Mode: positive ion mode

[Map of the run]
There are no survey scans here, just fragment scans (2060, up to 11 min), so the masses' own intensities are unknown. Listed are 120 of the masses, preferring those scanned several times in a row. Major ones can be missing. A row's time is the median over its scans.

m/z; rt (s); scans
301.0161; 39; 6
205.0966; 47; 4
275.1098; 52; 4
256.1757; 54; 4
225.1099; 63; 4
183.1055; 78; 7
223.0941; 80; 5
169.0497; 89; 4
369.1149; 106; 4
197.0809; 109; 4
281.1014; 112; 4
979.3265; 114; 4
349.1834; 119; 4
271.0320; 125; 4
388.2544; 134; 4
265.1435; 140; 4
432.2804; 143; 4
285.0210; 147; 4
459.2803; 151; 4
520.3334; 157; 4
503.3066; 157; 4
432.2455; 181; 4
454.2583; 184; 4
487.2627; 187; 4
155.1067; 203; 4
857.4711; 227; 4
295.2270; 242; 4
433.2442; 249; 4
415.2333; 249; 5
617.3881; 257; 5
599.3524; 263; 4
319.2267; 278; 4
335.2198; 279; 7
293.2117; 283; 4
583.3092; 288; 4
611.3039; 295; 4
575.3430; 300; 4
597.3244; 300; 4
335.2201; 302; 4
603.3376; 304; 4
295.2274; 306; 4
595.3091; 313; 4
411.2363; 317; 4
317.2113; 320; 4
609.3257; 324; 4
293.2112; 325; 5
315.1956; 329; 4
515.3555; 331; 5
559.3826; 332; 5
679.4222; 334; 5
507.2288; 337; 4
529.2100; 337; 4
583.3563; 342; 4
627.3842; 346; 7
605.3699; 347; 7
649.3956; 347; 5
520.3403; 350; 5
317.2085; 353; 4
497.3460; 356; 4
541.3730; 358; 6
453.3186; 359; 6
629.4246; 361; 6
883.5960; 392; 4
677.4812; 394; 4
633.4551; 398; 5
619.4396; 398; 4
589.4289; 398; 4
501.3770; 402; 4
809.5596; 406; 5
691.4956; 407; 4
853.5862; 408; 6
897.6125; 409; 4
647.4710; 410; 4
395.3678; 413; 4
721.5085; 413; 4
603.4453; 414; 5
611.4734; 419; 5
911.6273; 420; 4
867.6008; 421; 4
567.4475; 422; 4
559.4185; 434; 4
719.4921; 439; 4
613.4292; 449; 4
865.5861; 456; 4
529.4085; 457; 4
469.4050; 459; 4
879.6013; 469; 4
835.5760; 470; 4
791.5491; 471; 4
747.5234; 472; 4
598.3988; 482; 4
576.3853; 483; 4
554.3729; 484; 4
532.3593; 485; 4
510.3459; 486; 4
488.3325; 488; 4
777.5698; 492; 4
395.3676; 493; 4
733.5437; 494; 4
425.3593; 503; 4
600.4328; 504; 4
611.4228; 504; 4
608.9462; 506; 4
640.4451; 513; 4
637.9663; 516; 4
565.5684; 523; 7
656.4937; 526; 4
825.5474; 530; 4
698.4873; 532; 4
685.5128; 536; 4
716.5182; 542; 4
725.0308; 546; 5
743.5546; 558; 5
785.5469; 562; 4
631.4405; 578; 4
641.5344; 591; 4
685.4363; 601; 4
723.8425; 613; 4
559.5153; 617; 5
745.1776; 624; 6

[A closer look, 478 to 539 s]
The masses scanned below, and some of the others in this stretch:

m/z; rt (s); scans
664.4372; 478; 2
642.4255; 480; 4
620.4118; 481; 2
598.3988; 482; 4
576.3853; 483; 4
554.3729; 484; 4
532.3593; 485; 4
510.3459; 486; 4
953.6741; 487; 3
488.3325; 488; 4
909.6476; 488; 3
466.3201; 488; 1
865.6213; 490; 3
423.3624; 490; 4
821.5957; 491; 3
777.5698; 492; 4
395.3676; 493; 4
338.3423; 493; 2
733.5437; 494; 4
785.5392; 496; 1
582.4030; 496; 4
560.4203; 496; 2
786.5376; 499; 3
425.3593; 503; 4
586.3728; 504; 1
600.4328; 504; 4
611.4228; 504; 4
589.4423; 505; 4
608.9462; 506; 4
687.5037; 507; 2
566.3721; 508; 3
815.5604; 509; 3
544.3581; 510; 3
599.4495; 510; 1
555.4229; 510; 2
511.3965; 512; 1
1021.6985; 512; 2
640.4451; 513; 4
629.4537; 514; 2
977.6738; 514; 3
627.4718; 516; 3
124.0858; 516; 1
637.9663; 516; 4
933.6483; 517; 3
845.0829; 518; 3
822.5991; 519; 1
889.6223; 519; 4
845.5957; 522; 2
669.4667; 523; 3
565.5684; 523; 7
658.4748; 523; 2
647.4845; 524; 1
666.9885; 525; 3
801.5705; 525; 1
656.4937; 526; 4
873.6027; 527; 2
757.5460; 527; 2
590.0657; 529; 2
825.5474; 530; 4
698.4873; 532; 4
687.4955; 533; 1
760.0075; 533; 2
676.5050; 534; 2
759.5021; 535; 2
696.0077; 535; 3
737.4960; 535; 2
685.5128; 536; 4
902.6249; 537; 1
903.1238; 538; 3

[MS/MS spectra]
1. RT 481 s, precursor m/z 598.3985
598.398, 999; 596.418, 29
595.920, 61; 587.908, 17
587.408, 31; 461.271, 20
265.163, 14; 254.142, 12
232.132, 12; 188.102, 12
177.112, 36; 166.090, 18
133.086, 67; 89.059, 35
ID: Small ions: 133.086 C6H13O3+, 89.059 C4H9O2+.

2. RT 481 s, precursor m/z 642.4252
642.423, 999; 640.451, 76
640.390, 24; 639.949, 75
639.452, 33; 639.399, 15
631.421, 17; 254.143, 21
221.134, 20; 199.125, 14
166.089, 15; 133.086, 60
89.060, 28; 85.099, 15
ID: Small ions: 133.086 C6H13O3+, 89.060 C4H9O2+.

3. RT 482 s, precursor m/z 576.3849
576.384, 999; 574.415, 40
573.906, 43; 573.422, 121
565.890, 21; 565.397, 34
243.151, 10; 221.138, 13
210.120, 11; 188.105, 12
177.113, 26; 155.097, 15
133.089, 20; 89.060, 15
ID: Small ions: 89.060 C4H9O2+.

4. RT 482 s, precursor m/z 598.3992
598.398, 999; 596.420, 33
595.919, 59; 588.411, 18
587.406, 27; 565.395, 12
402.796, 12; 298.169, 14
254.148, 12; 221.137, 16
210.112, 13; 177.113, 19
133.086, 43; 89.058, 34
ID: Small ions: 133.086 C6H13O3+.

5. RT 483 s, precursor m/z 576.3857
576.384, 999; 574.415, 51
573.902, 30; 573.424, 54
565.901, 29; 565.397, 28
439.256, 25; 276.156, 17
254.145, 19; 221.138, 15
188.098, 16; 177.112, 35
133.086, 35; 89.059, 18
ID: Small ions: 133.086 C6H13O3+, 89.059 C4H9O2+.

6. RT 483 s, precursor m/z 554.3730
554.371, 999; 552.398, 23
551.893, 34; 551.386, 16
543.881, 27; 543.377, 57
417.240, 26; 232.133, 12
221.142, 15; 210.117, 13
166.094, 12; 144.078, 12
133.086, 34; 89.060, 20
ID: Small ions: 133.086 C6H13O3+.

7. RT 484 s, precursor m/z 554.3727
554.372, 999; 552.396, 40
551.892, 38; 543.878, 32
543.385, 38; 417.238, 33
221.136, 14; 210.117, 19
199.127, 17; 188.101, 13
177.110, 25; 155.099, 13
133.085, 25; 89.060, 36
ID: Small ions: 89.060 C4H9O2+.

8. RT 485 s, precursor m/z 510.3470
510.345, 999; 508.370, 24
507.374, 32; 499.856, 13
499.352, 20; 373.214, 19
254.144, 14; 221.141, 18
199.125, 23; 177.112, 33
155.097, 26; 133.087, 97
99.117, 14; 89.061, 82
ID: Ion formula probably C25H54NO5P2+. This scan alone may not settle the call.

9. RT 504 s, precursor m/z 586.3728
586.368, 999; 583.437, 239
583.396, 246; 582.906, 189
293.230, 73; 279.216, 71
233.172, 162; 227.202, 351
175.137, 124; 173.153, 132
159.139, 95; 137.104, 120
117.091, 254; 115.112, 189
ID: Small ions: 117.091 C6H13O2+, 115.112 C7H15O+.

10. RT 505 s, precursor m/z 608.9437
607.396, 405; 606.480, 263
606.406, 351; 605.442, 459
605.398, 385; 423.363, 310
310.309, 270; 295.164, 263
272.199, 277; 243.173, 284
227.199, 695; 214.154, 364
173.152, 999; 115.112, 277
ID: Small ions: 115.112 C7H15O+.

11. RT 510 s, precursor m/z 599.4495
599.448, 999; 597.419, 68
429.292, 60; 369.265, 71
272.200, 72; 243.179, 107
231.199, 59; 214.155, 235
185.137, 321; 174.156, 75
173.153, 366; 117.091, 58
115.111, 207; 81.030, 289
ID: Small ions: 173.153 C10H21O2+.

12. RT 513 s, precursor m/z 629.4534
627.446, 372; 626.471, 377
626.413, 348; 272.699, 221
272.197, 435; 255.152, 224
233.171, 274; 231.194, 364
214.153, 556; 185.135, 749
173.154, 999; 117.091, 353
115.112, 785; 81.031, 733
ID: Small ions: 173.154 C10H21O2+, 117.091 C6H13O2+, 115.112 C7H15O+.

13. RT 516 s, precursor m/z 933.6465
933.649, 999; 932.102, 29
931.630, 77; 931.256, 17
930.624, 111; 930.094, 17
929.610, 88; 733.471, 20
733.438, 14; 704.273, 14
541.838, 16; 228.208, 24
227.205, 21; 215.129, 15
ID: Ion formula probably C48H94NaO15+. Another ion of the same compound would help confirm this.

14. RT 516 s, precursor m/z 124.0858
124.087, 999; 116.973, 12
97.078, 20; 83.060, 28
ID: The ion is C6H10N3+.

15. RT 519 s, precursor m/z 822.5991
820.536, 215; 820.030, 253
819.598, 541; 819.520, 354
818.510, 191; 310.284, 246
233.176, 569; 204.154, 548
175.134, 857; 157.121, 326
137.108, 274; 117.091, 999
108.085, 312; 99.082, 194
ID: Ion formula probably C47H85NO8P+. This scan alone may not settle the call.

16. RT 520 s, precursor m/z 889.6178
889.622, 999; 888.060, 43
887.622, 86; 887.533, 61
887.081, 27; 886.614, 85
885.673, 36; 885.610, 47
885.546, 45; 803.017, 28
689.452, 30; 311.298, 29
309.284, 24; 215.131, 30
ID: Ion formula probably C46H90NaO14+. This scan alone may not settle the call.

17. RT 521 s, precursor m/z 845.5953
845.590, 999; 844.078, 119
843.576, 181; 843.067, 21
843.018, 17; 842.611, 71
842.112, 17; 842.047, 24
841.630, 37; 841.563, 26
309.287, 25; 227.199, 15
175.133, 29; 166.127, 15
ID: Ion formula probably C44H86NaO13+. This scan alone may not settle the call.

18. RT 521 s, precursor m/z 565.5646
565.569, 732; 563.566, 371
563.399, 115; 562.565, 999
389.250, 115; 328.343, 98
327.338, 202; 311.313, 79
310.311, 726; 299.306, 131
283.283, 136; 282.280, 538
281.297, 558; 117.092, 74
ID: The ion is C36H73N2O2+. This scan alone may not settle the call.

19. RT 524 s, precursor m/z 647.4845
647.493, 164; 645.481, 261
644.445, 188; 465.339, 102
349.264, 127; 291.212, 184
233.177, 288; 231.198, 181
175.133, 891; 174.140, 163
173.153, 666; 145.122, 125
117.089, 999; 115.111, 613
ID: Small ions: 145.122 C8H17O2+, 115.111 C7H15O+.

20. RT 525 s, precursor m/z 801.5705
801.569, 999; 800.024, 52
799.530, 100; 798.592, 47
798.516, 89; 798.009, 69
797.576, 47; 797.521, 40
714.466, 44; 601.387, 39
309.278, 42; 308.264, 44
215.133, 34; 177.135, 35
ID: Ion formula probably C42H82NaO12+. This scan alone may not settle the call.

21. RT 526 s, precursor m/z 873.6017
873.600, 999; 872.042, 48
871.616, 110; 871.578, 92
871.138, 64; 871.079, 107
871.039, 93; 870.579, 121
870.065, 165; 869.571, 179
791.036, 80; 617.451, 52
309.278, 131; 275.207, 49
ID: Not annotated.

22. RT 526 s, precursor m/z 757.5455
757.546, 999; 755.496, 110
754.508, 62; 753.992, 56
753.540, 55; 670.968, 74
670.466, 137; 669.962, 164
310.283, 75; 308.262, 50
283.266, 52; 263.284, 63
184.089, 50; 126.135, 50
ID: Ion formula probably C40H78NaO11+. Another ion of the same compound would help confirm this.

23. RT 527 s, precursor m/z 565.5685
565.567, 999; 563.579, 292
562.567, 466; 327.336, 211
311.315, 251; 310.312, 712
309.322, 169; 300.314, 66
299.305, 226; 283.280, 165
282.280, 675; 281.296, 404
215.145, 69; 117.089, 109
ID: The ion is C36H73N2O2+.

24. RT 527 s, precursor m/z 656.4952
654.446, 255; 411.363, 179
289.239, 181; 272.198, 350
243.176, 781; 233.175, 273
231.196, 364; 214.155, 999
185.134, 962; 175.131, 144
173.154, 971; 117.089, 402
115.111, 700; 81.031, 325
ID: Small ions: 173.154 C10H21O2+, 115.111 C7H15O+.

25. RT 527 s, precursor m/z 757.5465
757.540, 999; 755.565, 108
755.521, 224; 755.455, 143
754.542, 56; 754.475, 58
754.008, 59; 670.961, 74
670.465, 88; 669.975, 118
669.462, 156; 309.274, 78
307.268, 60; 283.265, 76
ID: Ion formula probably C40H78NaO11+. Another ion of the same compound would help confirm this.

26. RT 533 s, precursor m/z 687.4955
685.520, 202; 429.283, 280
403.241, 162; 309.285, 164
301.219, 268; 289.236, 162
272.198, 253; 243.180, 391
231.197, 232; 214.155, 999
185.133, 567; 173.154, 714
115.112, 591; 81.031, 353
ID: Small ions: 173.154 C10H21O2+, 115.112 C7H15O+.

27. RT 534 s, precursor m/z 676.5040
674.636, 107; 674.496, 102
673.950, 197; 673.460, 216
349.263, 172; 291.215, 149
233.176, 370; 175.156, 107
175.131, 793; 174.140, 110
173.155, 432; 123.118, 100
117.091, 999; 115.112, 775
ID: Small ions: 117.091 C6H13O2+.

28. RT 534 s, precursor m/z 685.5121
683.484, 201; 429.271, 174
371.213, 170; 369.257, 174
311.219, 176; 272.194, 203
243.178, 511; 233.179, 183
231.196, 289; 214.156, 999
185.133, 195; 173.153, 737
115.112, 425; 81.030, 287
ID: Small ions: 115.112 C7H15O+.

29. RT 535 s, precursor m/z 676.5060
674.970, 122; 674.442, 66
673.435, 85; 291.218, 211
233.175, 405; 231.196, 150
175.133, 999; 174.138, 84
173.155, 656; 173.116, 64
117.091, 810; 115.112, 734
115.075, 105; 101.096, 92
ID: Small ions: 117.091 C6H13O2+, 115.112 C7H15O+, 115.075 C6H11O2+, 101.096 C6H13O+.

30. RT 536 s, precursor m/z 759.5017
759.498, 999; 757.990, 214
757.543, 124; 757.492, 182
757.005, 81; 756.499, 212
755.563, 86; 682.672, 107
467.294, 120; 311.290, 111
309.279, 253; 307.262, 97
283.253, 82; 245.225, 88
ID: Ion formula probably C42H72NaO10+.

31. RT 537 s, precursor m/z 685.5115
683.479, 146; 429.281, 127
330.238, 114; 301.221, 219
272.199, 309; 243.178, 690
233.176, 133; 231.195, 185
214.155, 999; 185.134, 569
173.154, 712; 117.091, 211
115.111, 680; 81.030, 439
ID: Small ions: 173.154 C10H21O2+, 117.091 C6H13O2+.

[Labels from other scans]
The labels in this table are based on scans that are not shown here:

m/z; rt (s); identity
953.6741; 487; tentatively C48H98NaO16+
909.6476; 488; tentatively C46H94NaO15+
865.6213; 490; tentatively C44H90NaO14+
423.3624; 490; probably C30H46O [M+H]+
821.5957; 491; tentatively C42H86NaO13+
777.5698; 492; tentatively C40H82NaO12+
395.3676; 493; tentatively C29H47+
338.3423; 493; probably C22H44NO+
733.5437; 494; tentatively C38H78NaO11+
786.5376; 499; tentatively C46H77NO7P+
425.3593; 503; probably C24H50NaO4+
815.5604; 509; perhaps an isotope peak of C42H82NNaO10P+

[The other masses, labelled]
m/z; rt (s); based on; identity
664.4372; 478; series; probably an ethoxylated polymer, in a series 44.026 Da apart in neutral mass
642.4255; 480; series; probably an ethoxylated polymer, in a series 44.026 Da apart in neutral mass
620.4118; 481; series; probably an ethoxylated polymer, in a series 44.026 Da apart in neutral mass
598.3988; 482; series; probably an ethoxylated polymer, in a series 44.026 Da apart in neutral mass
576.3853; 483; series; probably an ethoxylated polymer, in a series 44.026 Da apart in neutral mass
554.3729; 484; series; probably an ethoxylated polymer, in a series 44.026 Da apart in neutral mass
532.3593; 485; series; probably an ethoxylated polymer, in a series 44.026 Da apart in neutral mass
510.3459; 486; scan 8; tentatively C25H54NO5P2+, in a PEG-type series, so probably a contaminant
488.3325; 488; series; probably an ethoxylated polymer, in a series 44.026 Da apart in neutral mass
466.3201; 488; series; probably an ethoxylated polymer, in a series 44.026 Da apart in neutral mass
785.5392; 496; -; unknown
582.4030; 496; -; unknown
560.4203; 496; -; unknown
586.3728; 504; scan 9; unknown
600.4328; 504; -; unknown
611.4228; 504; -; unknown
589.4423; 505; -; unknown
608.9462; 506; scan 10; unknown
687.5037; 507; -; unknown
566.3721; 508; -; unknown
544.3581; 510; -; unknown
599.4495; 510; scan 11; unknown
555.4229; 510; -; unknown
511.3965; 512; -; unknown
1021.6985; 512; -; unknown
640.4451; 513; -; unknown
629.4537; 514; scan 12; unknown
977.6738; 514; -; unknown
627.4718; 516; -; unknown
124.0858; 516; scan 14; probably C6H10N3+
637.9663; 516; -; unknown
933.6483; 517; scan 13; tentatively C48H94NaO15+
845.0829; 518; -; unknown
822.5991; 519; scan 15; tentatively C47H85NO8P+
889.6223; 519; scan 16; tentatively C46H90NaO14+
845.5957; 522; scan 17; tentatively C44H86NaO13+
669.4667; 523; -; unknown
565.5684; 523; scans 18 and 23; probably C36H73N2O2+
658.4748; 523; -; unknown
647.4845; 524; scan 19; unknown
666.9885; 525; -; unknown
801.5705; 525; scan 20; tentatively C42H82NaO12+
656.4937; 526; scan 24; unknown
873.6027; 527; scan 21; unknown
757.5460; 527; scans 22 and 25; tentatively C40H78NaO11+
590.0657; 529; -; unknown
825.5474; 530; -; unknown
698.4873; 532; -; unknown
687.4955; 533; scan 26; unknown
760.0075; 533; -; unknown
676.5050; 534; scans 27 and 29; unknown
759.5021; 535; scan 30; tentatively C42H72NaO10+
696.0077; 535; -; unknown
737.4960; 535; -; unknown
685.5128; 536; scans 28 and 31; unknown
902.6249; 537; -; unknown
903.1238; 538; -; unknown